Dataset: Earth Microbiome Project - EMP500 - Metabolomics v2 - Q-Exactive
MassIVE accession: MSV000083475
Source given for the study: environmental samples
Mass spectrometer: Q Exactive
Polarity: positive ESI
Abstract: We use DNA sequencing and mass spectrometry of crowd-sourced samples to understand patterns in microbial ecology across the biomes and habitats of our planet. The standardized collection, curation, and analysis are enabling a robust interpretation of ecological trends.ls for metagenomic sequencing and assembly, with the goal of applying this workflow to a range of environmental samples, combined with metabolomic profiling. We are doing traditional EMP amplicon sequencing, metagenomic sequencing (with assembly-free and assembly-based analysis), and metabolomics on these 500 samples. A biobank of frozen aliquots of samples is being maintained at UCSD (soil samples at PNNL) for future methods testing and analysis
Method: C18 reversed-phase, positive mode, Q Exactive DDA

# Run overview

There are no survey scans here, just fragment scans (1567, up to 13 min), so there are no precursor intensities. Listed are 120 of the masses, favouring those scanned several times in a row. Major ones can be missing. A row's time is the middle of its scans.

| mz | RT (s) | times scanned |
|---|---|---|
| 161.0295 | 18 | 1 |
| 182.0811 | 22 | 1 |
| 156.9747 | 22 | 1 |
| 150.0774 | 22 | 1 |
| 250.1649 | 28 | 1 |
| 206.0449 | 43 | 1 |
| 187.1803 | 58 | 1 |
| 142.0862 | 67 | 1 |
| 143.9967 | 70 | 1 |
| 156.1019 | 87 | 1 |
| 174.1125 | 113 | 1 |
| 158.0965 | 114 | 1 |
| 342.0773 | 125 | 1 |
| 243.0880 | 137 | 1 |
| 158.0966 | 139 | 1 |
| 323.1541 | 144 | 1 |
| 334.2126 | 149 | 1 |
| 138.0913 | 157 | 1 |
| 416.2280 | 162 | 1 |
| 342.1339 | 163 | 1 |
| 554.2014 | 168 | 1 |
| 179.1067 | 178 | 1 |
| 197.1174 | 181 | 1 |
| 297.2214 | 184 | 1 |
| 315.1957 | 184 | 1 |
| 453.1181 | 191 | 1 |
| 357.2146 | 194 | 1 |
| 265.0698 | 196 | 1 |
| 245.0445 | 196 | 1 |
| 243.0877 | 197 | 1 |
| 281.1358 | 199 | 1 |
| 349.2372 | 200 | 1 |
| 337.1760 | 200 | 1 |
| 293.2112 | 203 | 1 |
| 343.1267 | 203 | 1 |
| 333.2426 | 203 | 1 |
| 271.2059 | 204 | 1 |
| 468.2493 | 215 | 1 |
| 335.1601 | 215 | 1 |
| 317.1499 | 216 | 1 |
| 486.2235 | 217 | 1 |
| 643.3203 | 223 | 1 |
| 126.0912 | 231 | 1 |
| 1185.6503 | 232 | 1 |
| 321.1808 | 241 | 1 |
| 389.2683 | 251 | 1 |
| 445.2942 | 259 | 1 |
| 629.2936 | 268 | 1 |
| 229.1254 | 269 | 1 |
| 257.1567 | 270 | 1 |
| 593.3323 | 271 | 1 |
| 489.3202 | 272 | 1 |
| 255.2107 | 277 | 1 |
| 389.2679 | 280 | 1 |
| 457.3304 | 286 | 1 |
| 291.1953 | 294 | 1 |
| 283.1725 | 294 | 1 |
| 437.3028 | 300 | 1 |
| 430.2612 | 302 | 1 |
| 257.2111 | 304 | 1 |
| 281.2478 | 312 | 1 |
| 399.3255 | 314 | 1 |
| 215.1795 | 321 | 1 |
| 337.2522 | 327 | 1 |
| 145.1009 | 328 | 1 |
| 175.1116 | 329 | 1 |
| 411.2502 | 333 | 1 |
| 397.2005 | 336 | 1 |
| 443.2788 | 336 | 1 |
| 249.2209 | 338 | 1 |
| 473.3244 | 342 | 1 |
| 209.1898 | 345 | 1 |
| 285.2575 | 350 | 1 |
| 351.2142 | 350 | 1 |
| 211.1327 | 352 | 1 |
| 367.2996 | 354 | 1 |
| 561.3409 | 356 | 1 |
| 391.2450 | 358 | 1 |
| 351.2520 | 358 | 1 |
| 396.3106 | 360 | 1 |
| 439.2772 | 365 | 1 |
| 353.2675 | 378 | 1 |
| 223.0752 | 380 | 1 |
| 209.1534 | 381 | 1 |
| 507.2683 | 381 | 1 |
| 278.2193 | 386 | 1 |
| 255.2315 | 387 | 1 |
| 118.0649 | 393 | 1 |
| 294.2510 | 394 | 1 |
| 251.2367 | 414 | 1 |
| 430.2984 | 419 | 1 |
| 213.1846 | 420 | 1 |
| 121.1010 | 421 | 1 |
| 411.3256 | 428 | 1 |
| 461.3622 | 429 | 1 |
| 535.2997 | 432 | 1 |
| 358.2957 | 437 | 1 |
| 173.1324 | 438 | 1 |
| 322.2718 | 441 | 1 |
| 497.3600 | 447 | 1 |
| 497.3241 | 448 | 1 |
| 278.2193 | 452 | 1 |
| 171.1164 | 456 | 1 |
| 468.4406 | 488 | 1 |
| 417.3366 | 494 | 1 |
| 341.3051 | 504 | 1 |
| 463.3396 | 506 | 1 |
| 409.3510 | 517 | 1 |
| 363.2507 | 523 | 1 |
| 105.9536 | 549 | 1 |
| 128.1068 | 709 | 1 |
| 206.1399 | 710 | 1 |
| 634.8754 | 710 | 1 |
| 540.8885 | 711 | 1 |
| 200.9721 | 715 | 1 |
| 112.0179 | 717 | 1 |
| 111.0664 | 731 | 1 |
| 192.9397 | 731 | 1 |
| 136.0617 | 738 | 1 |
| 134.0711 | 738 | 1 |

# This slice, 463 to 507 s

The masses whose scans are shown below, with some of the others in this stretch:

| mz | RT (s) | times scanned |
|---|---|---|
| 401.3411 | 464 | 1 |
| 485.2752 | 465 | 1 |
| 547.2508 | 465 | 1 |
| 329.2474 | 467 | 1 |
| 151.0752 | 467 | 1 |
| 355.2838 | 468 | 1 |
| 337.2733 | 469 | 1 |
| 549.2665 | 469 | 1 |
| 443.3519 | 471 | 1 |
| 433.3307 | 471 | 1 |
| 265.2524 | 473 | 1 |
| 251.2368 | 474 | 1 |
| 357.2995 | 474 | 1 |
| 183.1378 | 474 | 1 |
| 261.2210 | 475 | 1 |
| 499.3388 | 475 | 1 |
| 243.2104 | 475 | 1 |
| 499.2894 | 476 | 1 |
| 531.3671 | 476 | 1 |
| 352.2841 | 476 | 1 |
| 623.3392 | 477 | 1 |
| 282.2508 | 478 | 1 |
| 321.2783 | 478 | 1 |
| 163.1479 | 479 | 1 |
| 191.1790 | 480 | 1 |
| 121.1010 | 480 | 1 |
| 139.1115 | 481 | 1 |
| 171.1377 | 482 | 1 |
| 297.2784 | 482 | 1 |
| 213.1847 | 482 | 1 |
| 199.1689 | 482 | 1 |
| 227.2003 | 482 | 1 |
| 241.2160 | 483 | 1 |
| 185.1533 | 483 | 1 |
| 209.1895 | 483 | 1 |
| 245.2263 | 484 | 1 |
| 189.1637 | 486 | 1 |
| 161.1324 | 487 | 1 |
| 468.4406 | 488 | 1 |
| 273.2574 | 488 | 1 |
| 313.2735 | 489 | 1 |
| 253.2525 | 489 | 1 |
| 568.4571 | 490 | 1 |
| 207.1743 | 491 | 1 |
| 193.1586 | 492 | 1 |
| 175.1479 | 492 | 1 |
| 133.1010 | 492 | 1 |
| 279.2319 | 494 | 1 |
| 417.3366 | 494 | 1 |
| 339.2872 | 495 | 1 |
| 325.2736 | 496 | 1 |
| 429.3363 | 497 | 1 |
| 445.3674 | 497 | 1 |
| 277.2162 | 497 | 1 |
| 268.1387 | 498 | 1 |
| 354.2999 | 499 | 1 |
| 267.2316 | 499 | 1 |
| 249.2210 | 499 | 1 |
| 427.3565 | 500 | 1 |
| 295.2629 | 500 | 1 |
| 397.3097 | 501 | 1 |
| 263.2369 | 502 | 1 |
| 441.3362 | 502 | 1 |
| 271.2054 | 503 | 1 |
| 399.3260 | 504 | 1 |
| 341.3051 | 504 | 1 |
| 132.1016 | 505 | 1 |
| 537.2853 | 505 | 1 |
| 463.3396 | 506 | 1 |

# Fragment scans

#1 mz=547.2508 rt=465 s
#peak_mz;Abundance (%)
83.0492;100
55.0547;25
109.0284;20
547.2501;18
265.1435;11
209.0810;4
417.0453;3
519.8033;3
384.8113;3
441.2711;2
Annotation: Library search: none. Formula candidates: C22H44O13P+, score 0.44; C27H40NaO10+, score 0.42. By mass alone: 109.0284 C6H5O2+, 83.0492 C5H7O+, 55.0547 C4H7+.

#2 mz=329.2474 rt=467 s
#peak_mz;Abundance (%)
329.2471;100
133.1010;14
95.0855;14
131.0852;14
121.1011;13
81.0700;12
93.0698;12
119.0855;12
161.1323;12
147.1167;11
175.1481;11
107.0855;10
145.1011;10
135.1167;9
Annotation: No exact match. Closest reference: FA 20:4;O ([M+H-H2O]+ 303.2319), shifted by +26.0157 (+C2H2). That gives C22H33O2+. Most simply C2H2 more (two carbons and a double bond), position undetermined. Treat the relationship as a lead only.
Assigned peaks:
329.2471 precursor
175.1481 C13H19+ (loss of C9H14O2)
161.1323 C12H17+ (loss of C10H16O2)
147.1167 C11H15+ (loss of C11H18O2)
145.1011 C11H13+ (loss of C11H20O2)
133.1010 C10H13+ (loss of C12H20O2)
131.0852 C10H11+ (loss of C12H22O2)
119.0855 C9H11+
107.0855 C8H11+
95.0855 C7H11+
93.0698 C7H9+
81.0700 C6H9+

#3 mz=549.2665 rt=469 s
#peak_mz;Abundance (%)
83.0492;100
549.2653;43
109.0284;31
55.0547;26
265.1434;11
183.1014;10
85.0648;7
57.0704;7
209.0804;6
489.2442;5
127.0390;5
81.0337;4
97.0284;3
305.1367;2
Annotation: Tentative composition C27H42NaO10+.
Assigned peaks:
549.2653 precursor
489.2442 C25H38NaO8+ (loss of C2H4O2)
265.1434 C15H21O4+
209.0804 C11H13O4+
183.1014 C10H15O3+
127.0390 C6H7O3+
109.0284 C6H5O2+
85.0648 C5H9O+
83.0492 C5H7O+
81.0337 C5H5O+
57.0704 C4H9+
55.0547 C4H7+

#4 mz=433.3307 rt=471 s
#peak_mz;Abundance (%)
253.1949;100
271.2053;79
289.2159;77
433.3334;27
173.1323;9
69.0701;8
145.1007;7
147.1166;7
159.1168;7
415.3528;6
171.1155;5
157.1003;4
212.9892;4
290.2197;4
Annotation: Ion C27H45O4+, likely [M+H]+ of C27H44O4; structure open. Likely class: Prenol lipids.
Assigned peaks:
433.3334 precursor
289.2159 C19H29O2+ (loss of C8H16O2)
271.2053 C19H27O+ (loss of C8H18O3)
173.1323 C13H17+
159.1168 C12H15+
147.1166 C11H15+
145.1007 C11H13+
69.0701 C5H9+
Candidates for C27H44O4 [M+H]+, with the chance of each:
Gitogenin, CC1CCC2(OC1)OC1CC3C4CCC5CC(O)C(O)CC5(C)C4CCC3(C)C1C2C (19%)
CC1CCC2(OC1)OC1CC3C4CCC5C(O)C(O)CCC5(C)C4CCC3(C)C1C2C (8%)
5beta-spirostan-1beta,3alpha-diol, CC1CCC2(OC1)OC1CC3C4CCC5CC(O)CC(O)C5(C)C4CCC3(C)C1C2C (7%)
Rockogenin, CC1CCC2(OC1)OC1CC3C4CCC5CC(O)CCC5(C)C4CC(O)C3(C)C1C2C (6%)
Chlorogenin, CC1CCC2(OC1)OC1CC3C4CC(O)C5CC(O)CCC5(C)C4CCC3(C)C1C2C (5%)
not listed (55%)

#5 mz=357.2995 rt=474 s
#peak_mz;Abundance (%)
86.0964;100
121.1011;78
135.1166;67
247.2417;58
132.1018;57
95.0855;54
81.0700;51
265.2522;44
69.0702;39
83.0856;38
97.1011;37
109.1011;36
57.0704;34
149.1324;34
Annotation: C21H41O4+ fits the precursor's mass; [M+H]+ of C21H40O4. Structure not assigned.
Assigned peaks:
265.2522 C18H33O+ (loss of C3H8O3)
247.2417 C18H31+
149.1324 C11H17+
109.1011 C8H13+
97.1011 C7H13+
95.0855 C7H11+
83.0856 C6H11+
81.0700 C6H9+
69.0702 C5H9+
57.0704 C4H9+

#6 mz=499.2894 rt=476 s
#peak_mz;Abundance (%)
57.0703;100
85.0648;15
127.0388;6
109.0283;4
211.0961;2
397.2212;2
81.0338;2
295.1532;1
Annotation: Composition C26H43O9+; not identified further. Likely class: Carboxylic acids and derivatives.
Assigned peaks:
127.0388 C6H7O3+
109.0283 C6H5O2+
85.0648 C5H9O+
57.0703 C4H9+
Candidates, with the chance of each:
CC(C)(C)C(=O)OCC(O)C1OC(OC(=O)C(C)(C)C)C(OC(=O)C(C)(C)C)C1OC(=O)C(C)(C)C as [M+H-H2O]+ (18%)
CCC(C)C(=O)OCC1OC(O)C(OC(=O)C(C)CC)C(OC(=O)C(C)CC)C1OC(=O)C(C)CC as [M+H-H2O]+ (10%)
CC(C)(C)C(=O)OCC1OC(O)C(OC(=O)C(C)(C)C)C(OC(=O)C(C)(C)C)C1OC(=O)C(C)(C)C as [M+H-H2O]+ (10%)
CC(C)(C)C(=O)OCC1OC=C(OC(=O)C(C)(C)C)C(OC(=O)C(C)(C)C)C1OC(=O)C(C)(C)C as [M+H]+ (9%)
CC(C)(C)C(=O)OCC(O)C(OC(=O)C(C)(C)C)C(OC(=O)C(C)(C)C)C(C=O)OC(=O)C(C)(C)C as [M+H-H2O]+ (5%)
not listed (48%)

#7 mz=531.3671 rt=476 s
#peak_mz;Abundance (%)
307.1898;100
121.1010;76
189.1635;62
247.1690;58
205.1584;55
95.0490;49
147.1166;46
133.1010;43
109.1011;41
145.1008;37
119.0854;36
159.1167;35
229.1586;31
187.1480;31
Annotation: Composition C32H51O6+; not identified further.
Assigned peaks:
307.1898 C18H27O4+
247.1690 C16H23O2+
229.1586 C16H21O+
205.1584 C14H21O+
189.1635 C14H21+
187.1480 C14H19+
159.1167 C12H15+
147.1166 C11H15+
145.1008 C11H13+
133.1010 C10H13+
119.0854 C9H11+
109.1011 C8H13+
95.0490 C6H7O+

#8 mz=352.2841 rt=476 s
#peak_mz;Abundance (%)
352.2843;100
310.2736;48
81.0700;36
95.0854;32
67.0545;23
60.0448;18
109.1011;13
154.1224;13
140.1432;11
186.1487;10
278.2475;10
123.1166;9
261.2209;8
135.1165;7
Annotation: Composition C21H38NO3+; not identified further.
Assigned peaks:
352.2843 precursor
310.2736 C19H36NO2+ (loss of C2H2O)
278.2475 C18H32NO+ (loss of C3H6O2)
261.2209 C18H29O+ (loss of C3H9NO2)
186.1487 C10H20NO2+ (loss of C11H18O)
154.1224 C9H16NO+ (loss of C12H22O2)
140.1432 C9H18N+
123.1166 C9H15+
109.1011 C8H13+
95.0854 C7H11+
81.0700 C6H9+
67.0545 C5H7+
60.0448 C2H6NO+

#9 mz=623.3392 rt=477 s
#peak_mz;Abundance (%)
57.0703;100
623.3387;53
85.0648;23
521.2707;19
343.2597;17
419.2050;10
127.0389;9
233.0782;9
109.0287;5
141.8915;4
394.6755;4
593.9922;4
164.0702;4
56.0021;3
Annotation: Ion C31H52NaO11+, likely [M+Na]+ of C31H52O11; structure open. Likely class: Carboxylic acids and derivatives.
Assigned peaks:
623.3387 precursor
521.2707 C26H42NaO9+ (loss of C5H10O2)
343.2597 C21H36NaO2+
233.0782 C11H14NaO4+
127.0389 C6H7O3+
109.0287 C6H5O2+
85.0648 C5H9O+
57.0703 C4H9+
Candidates for C31H52O11 [M+Na]+, with the chance of each:
CC(C)(C)C(=O)OCC1OC(OC(=O)C(C)(C)C)C(OC(=O)C(C)(C)C)C(OC(=O)C(C)(C)C)C1OC(=O)C(C)(C)C (28%)
CC(C)CC(=O)OCC1OC(OC(=O)CC(C)C)C(OC(=O)CC(C)C)C(OC(=O)CC(C)C)C1OC(=O)CC(C)C (9%)
CC(C)CC(=O)OCC(OC(=O)CC(C)C)C(OC(=O)CC(C)C)C(OC(=O)CC(C)C)C(C=O)OC(=O)CC(C)C (8%)
CC(C)(C)C(=O)OCC(OC(=O)C(C)(C)C)C1OC(OC(=O)C(C)(C)C)C(OC(=O)C(C)(C)C)C1OC(=O)C(C)(C)C (7%)
CC(C)(C)C(=O)OC1C(O)C(OC(=O)C(C)(C)C)C(OC(=O)C(C)(C)C)C(OC(=O)C(C)(C)C)C1OC(=O)C(C)(C)C (7%)
not listed (41%)

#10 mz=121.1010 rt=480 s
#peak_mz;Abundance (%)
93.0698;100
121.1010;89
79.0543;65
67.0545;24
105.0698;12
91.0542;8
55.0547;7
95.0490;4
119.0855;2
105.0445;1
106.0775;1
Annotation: Composition C9H13+; not identified further.
Assigned peaks:
105.0698 C8H9+ (loss of CH4)
93.0698 C7H9+ (loss of C2H4)
91.0542 C7H7+ (loss of C2H6)
79.0543 C6H7+ (loss of C3H6)
67.0545 C5H7+ (loss of C4H6)
55.0547 C4H7+ (loss of C5H6)

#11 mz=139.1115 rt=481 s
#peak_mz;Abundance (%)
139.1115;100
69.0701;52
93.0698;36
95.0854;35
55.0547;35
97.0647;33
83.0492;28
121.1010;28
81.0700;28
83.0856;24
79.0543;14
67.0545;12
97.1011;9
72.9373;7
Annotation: Composition C9H15O+; not identified further. Possibly formed in the source.
Assigned peaks:
139.1115 precursor
97.1011 C7H13+ (loss of C2H2O)
97.0647 C6H9O+ (loss of C3H6)
95.0854 C7H11+ (loss of C2H4O)
93.0698 C7H9+ (loss of C2H6O)
83.0856 C6H11+ (loss of C3H4O)
83.0492 C5H7O+ (loss of C4H8)
81.0700 C6H9+ (loss of C3H6O)
79.0543 C6H7+ (loss of C3H8O)
69.0701 C5H9+ (loss of C4H6O)
67.0545 C5H7+ (loss of C4H8O)
55.0547 C4H7+ (loss of C5H8O)

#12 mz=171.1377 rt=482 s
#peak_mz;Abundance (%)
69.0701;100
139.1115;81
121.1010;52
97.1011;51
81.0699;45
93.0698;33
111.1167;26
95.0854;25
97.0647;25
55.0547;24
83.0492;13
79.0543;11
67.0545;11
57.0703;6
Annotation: Tentatively the lipid FA 9:1 methyl ester (C10H18O2, [M+H]+).
Assigned peaks:
139.1115 C9H15O+ (loss of CH4O)
111.1167 C8H15+ (loss of C2H4O2)
97.1011 C7H13+ (loss of C3H6O2)
97.0647 C6H9O+ (loss of C4H10O)
95.0854 C7H11+ (loss of C3H8O2)
93.0698 C7H9+
83.0492 C5H7O+ (loss of C5H12O)
81.0699 C6H9+ (loss of C4H10O2)
79.0543 C6H7+
69.0701 C5H9+ (loss of C5H10O2)
67.0545 C5H7+ (loss of C5H12O2)
57.0703 C4H9+ (loss of C6H10O2)
55.0547 C4H7+ (loss of C6H12O2)

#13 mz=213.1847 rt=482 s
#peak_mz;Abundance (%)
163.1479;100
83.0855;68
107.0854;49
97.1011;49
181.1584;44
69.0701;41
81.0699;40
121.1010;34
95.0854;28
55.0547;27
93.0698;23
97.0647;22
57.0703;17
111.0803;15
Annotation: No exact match. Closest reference: 12-Hydroxy lauric acid, O=C(O)CCCCCCCCCCCO ([M+H-H2O]+ 199.1693), shifted by +14.0157 (+CH2). That gives C13H25O2+. Reads as one more CH2 (methylated form or homolog).
Assigned peaks:
181.1584 C12H21O+ (loss of CH4O)
163.1479 C12H19+
111.0803 C7H11O+ (loss of C6H14O)
107.0854 C8H11+
97.1011 C7H13+ (loss of C6H12O2)
97.0647 C6H9O+ (loss of C7H16O)
95.0854 C7H11+ (loss of C6H14O2)
93.0698 C7H9+
83.0855 C6H11+ (loss of C7H14O2)
81.0699 C6H9+ (loss of C7H16O2)
69.0701 C5H9+ (loss of C8H16O2)
57.0703 C4H9+ (loss of C9H16O2)
55.0547 C4H7+ (loss of C9H18O2)

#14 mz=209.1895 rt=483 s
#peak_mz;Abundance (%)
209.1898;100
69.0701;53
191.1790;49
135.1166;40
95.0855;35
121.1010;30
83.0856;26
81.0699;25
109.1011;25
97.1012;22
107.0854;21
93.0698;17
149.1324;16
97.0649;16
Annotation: Composition C14H25O+; not identified further. Likely class: Fatty Acyls.
Assigned peaks:
209.1898 precursor
191.1790 C14H23+ (loss of H2O)
149.1324 C11H17+ (loss of C3H8O)
109.1011 C8H13+ (loss of C6H12O)
107.0854 C8H11+ (loss of C6H14O)
97.1012 C7H13+ (loss of C7H12O)
97.0649 C6H9O+ (loss of C8H16)
95.0855 C7H11+ (loss of C7H14O)
93.0698 C7H9+ (loss of C7H16O)
83.0856 C6H11+ (loss of C8H14O)
81.0699 C6H9+ (loss of C8H16O)
69.0701 C5H9+ (loss of C9H16O)

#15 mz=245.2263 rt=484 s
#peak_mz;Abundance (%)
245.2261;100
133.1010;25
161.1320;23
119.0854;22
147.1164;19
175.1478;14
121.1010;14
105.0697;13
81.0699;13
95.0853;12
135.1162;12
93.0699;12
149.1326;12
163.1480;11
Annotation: Composition C18H29+; not identified further.
Assigned peaks:
245.2261 precursor
175.1478 C13H19+ (loss of C5H10)
163.1480 C12H19+ (loss of C6H10)
161.1320 C12H17+ (loss of C6H12)
149.1326 C11H17+ (loss of C7H12)
147.1164 C11H15+ (loss of C7H14)
133.1010 C10H13+ (loss of C8H16)
119.0854 C9H11+ (loss of C9H18)
105.0697 C8H9+ (loss of C10H20)
95.0853 C7H11+ (loss of C11H18)
93.0699 C7H9+ (loss of C11H20)
81.0699 C6H9+ (loss of C12H20)

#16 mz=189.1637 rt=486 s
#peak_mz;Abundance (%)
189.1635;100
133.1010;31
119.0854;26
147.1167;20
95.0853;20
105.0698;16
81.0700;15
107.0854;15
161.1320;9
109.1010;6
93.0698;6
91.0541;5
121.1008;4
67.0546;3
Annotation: Composition C14H21+; not identified further. Possibly formed in the source.
Assigned peaks:
189.1635 precursor
161.1320 C12H17+ (loss of C2H4)
147.1167 C11H15+ (loss of C3H6)
133.1010 C10H13+ (loss of C4H8)
119.0854 C9H11+ (loss of C5H10)
109.1010 C8H13+ (loss of C6H8)
107.0854 C8H11+ (loss of C6H10)
105.0698 C8H9+ (loss of C6H12)
95.0853 C7H11+ (loss of C7H10)
93.0698 C7H9+ (loss of C7H12)
91.0541 C7H7+ (loss of C7H14)
81.0700 C6H9+ (loss of C8H12)
67.0546 C5H7+ (loss of C9H14)

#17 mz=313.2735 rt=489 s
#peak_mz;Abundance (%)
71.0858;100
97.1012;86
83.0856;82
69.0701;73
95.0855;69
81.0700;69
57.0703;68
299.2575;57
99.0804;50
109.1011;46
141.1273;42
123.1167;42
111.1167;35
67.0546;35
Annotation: Composition C19H37O3+; not identified further. Likely class: Fatty Acyls.
Assigned peaks:
299.2575 C18H35O3+ (loss of CH2)
141.1273 C9H17O+ (loss of C10H20O2)
123.1167 C9H15+ (loss of C10H22O3)
111.1167 C8H15+
109.1011 C8H13+
99.0804 C6H11O+
97.1012 C7H13+
95.0855 C7H11+
83.0856 C6H11+
81.0700 C6H9+
71.0858 C5H11+
69.0701 C5H9+
67.0546 C5H7+
57.0703 C4H9+

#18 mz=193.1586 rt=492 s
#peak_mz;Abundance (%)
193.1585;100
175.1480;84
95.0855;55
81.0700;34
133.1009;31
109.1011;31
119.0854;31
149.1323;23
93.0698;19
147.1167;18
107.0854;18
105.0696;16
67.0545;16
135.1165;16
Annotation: Composition C13H21O+; not identified further.
Assigned peaks:
193.1585 precursor
175.1480 C13H19+ (loss of H2O)
149.1323 C11H17+ (loss of C2H4O)
147.1167 C11H15+ (loss of C2H6O)
133.1009 C10H13+ (loss of C3H8O)
119.0854 C9H11+ (loss of C4H10O)
109.1011 C8H13+ (loss of C5H8O)
107.0854 C8H11+ (loss of C5H10O)
105.0696 C8H9+ (loss of C5H12O)
95.0855 C7H11+ (loss of C6H10O)
93.0698 C7H9+ (loss of C6H12O)
81.0700 C6H9+ (loss of C7H12O)
67.0545 C5H7+ (loss of C8H14O)

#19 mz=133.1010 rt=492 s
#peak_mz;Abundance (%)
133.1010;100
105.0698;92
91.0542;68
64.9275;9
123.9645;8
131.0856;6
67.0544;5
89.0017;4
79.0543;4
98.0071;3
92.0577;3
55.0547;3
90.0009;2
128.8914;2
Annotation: Composition C10H13+; not identified further.
Assigned peaks:
133.1010 precursor
105.0698 C8H9+ (loss of C2H4)
91.0542 C7H7+ (loss of C3H6)
79.0543 C6H7+ (loss of C4H6)
67.0544 C5H7+ (loss of C5H6)

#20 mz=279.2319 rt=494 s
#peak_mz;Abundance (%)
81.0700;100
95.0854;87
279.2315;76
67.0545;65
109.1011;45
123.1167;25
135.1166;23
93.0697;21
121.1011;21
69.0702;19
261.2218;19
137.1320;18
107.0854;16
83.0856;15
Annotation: Composition C18H31O2+; not identified further. Likely class: Fatty Acyls.
Assigned peaks:
279.2315 precursor
261.2218 C18H29O+ (loss of H2O)
137.1320 C10H17+ (loss of C8H14O2)
123.1167 C9H15+ (loss of C9H16O2)
109.1011 C8H13+ (loss of C10H18O2)
107.0854 C8H11+ (loss of C10H20O2)
95.0854 C7H11+ (loss of C11H20O2)
93.0697 C7H9+ (loss of C11H22O2)
83.0856 C6H11+ (loss of C12H20O2)
81.0700 C6H9+ (loss of C12H22O2)
69.0702 C5H9+
67.0545 C5H7+

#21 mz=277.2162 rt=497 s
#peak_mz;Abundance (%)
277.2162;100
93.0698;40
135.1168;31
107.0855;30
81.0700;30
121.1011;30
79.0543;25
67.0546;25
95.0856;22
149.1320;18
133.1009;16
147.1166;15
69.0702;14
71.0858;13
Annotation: Composition C18H29O2+; not identified further. Possibly formed in the source.
Assigned peaks:
277.2162 precursor
149.1320 C11H17+ (loss of C7H12O2)
147.1166 C11H15+ (loss of C7H14O2)
133.1009 C10H13+ (loss of C8H16O2)
107.0855 C8H11+ (loss of C10H18O2)
95.0856 C7H11+ (loss of C11H18O2)
93.0698 C7H9+ (loss of C11H20O2)
81.0700 C6H9+ (loss of C12H20O2)
79.0543 C6H7+ (loss of C12H22O2)
71.0858 C5H11+
69.0702 C5H9+
67.0546 C5H7+

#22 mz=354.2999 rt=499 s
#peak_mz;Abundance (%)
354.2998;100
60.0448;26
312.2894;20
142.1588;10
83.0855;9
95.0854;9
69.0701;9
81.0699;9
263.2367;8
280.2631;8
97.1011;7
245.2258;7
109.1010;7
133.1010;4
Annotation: Composition C21H40NO3+; not identified further. Likely class: Fatty Acyls.
Assigned peaks:
354.2998 precursor
312.2894 C19H38NO2+ (loss of C2H2O)
280.2631 C18H34NO+ (loss of C3H6O2)
263.2367 C18H31O+ (loss of C3H9NO2)
245.2258 C18H29+
142.1588 C9H20N+
133.1010 C10H13+
109.1010 C8H13+
97.1011 C7H13+
95.0854 C7H11+
83.0855 C6H11+
81.0699 C6H9+
69.0701 C5H9+
60.0448 C2H6NO+

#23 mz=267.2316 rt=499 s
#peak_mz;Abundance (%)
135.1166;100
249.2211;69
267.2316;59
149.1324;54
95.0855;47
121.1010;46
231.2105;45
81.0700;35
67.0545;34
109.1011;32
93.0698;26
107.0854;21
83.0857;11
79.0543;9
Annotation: Composition C17H31O2+; not identified further.
Assigned peaks:
267.2316 precursor
249.2211 C17H29O+ (loss of H2O)
231.2105 C17H27+ (loss of 2 H2O)
149.1324 C11H17+ (loss of C6H14O2)
109.1011 C8H13+ (loss of C9H18O2)
107.0854 C8H11+ (loss of C9H20O2)
95.0855 C7H11+ (loss of C10H20O2)
93.0698 C7H9+ (loss of C10H22O2)
83.0857 C6H11+ (loss of C11H20O2)
81.0700 C6H9+ (loss of C11H22O2)
79.0543 C6H7+ (loss of C11H24O2)
67.0545 C5H7+

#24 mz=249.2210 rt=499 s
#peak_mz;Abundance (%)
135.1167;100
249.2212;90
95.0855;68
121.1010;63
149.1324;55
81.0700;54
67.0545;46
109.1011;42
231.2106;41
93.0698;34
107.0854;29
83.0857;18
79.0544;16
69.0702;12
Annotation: Composition C17H29O+; not identified further.
Assigned peaks:
249.2212 precursor
231.2106 C17H27+ (loss of H2O)
149.1324 C11H17+ (loss of C6H12O)
109.1011 C8H13+ (loss of C9H16O)
107.0854 C8H11+ (loss of C9H18O)
95.0855 C7H11+ (loss of C10H18O)
93.0698 C7H9+ (loss of C10H20O)
83.0857 C6H11+ (loss of C11H18O)
81.0700 C6H9+ (loss of C11H20O)
79.0544 C6H7+ (loss of C11H22O)
69.0702 C5H9+ (loss of C12H20O)
67.0545 C5H7+ (loss of C12H22O)

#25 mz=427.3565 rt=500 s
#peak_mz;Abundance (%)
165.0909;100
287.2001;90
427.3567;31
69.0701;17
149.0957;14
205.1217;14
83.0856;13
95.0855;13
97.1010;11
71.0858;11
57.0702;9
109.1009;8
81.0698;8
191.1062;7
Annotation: Composition C29H47O2+; not identified further. Likely class: Steroids and steroid derivatives.
Assigned peaks:
427.3567 precursor
287.2001 C19H27O2+ (loss of C10H20)
205.1217 C13H17O2+
191.1062 C12H15O2+
165.0909 C10H13O2+
149.0957 C10H13O+
109.1009 C8H13+
97.1010 C7H13+
95.0855 C7H11+
83.0856 C6H11+
81.0698 C6H9+
71.0858 C5H11+
69.0701 C5H9+
57.0702 C4H9+

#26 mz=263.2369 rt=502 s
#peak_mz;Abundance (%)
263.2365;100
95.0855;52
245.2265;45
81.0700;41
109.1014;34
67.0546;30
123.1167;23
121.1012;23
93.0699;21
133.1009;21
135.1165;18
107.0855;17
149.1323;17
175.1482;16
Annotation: Composition C18H31O+; not identified further. Likely class: Fatty Acyls.
Assigned peaks:
263.2365 precursor
245.2265 C18H29+ (loss of H2O)
175.1482 C13H19+ (loss of C5H12O)
149.1323 C11H17+ (loss of C7H14O)
133.1009 C10H13+ (loss of C8H18O)
123.1167 C9H15+ (loss of C9H16O)
109.1014 C8H13+ (loss of C10H18O)
107.0855 C8H11+ (loss of C10H20O)
95.0855 C7H11+ (loss of C11H20O)
93.0699 C7H9+ (loss of C11H22O)
81.0700 C6H9+ (loss of C12H22O)
67.0546 C5H7+ (loss of C13H24O)

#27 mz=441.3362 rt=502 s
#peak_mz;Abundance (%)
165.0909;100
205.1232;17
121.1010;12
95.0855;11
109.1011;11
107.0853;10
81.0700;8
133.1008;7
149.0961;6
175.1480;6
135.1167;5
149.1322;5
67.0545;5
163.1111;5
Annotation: Composition C29H45O3+; not identified further. Likely class: Prenol lipids.
Assigned peaks:
175.1480 C13H19+
165.0909 C10H13O2+
163.1111 C11H15O+
149.1322 C11H17+
149.0961 C10H13O+
133.1008 C10H13+
109.1011 C8H13+
107.0853 C8H11+
95.0855 C7H11+
81.0700 C6H9+
67.0545 C5H7+
Candidates for C29H44O3 [M+H]+, with the chance of each:
13'-hydroxy-alpha-tocotrienol, CC(=CCCC(C)=CCCC(C)=CCCC1(C)CCc2c(C)c(O)c(C)c(C)c2O1)CO (23%)
CC(C)=CCC(=O)C(C)CCCC(C)=CCCC1(C)CCc2c(C)c(O)c(C)c(C)c2O1 (in silico) (9%)
CC(C)=CCCC(C)=CCCC(C)=CCCC1(C)CCc2c(C)c(OO)c(C)c(C)c2O1 (4%)
CC(=CCCC(C)=CCCC(C)CCc1c(C)c(O)c(C)c(C)c1O)CCC=C1COC1 (3%)
not listed (61%)

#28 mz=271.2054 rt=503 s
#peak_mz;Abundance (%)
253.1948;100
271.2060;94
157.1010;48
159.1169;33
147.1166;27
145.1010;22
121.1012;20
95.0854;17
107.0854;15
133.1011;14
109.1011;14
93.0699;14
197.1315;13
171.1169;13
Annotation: Composition C19H27O+; not identified further. Likely class: Steroids and steroid derivatives.
Assigned peaks:
271.2060 precursor
253.1948 C19H25+ (loss of H2O)
197.1315 C15H17+ (loss of C4H10O)
171.1169 C13H15+ (loss of C6H12O)
159.1169 C12H15+ (loss of C7H12O)
157.1010 C12H13+ (loss of C7H14O)
147.1166 C11H15+ (loss of C8H12O)
145.1010 C11H13+ (loss of C8H14O)
133.1011 C10H13+ (loss of C9H14O)
109.1011 C8H13+ (loss of C11H14O)
107.0854 C8H11+ (loss of C11H16O)
95.0854 C7H11+ (loss of C12H16O)
93.0699 C7H9+ (loss of C12H18O)

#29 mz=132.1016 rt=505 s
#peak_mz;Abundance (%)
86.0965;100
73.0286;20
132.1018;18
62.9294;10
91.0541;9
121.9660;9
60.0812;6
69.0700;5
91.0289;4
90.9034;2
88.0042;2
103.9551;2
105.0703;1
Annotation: Ion C6H14NO2+, likely [M+H]+ of C6H13NO2; structure open. Likely class: Carboxylic acids and derivatives.
Assigned peaks:
132.1018 precursor
86.0965 C5H12N+ (loss of CH2O2)
73.0286 C3H5O2+ (loss of C3H9N)
69.0700 C5H9+ (loss of CH5NO2)
60.0812 C3H10N+ (loss of C3H4O2)
Candidates for C6H13NO2 [M+H]+, with the chance of each:
Leucine, CC(C)CC(N)C(=O)O (19%)
not listed (81%)

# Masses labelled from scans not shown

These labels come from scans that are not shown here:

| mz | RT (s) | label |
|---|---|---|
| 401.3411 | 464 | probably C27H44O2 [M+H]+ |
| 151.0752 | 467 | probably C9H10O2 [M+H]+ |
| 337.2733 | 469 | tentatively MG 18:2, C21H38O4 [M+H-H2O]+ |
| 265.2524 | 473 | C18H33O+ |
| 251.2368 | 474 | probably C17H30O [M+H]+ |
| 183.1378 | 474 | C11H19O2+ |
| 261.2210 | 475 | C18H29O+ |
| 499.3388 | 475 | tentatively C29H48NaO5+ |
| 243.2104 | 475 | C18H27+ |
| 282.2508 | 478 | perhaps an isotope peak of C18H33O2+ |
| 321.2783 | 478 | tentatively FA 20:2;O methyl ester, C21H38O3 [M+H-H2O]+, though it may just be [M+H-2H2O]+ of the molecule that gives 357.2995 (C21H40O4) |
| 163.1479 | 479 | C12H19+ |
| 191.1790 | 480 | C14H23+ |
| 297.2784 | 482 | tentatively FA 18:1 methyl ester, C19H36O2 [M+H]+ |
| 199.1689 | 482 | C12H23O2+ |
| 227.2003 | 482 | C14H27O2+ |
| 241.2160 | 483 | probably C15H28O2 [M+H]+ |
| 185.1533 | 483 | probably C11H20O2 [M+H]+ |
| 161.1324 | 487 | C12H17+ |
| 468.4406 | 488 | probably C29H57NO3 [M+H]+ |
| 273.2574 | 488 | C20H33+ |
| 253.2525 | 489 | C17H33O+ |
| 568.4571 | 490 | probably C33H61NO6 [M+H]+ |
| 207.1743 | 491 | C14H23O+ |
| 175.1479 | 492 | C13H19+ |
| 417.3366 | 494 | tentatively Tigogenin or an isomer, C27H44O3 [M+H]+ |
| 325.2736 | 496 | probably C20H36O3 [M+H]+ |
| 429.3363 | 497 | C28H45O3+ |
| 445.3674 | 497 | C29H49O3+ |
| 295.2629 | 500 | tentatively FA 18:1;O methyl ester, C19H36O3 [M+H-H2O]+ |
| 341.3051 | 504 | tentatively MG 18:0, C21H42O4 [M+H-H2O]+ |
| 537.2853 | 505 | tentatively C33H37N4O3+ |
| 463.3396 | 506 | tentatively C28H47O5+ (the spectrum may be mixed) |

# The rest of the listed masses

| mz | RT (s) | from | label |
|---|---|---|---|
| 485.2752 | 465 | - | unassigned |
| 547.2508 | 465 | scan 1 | unassigned |
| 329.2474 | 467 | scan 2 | C22H33O2+ |
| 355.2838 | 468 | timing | probably [M+H]+ of the molecule that gives 337.2733 (tentatively MG 18:2) |
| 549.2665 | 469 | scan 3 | tentatively C27H42NaO10+ |
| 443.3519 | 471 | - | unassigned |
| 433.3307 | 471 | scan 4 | probably C27H44O4 [M+H]+ |
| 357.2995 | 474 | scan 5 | probably C21H40O4 [M+H]+ |
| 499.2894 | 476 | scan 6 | C26H43O9+ |
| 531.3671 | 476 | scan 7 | C32H51O6+ |
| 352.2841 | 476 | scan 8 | C21H38NO3+ |
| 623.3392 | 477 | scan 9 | probably C31H52O11 [M+Na]+ |
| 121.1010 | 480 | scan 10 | C9H13+ |
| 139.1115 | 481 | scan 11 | C9H15O+ |
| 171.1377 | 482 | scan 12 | tentatively FA 9:1 methyl ester, C10H18O2 [M+H]+ |
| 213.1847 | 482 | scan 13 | C13H25O2+ |
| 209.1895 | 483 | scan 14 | C14H25O+ |
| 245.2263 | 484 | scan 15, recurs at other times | C18H29+ (perhaps background, or a peak's tail) |
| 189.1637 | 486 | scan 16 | C14H21+ |
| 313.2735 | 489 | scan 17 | C19H37O3+ |
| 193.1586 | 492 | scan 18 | C13H21O+ |
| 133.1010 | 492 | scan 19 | C10H13+ |
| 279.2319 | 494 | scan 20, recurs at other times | C18H31O2+ (perhaps background, or a peak's tail) |
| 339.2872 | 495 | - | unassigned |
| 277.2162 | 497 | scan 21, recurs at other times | C18H29O2+ (perhaps background, or a peak's tail) |
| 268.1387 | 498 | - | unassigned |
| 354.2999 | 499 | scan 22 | C21H40NO3+ |
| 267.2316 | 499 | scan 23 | C17H31O2+ |
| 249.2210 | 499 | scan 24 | C17H29O+ |
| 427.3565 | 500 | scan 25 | C29H47O2+ |
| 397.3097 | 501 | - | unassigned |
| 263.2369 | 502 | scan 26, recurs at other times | C18H31O+ (perhaps background, or a peak's tail) |
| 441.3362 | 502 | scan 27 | C29H45O3+ |
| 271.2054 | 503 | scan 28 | C19H27O+ |
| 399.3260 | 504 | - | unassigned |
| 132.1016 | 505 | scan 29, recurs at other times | probably C6H13NO2 [M+H]+ (perhaps background, or a peak's tail) |

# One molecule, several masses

- At 469 s, 2 masses probably come from one molecule, tentatively MG 18:2 (C21H38O4): 337.2733 [M+H-H2O]+ and 355.2838 [M+H]+.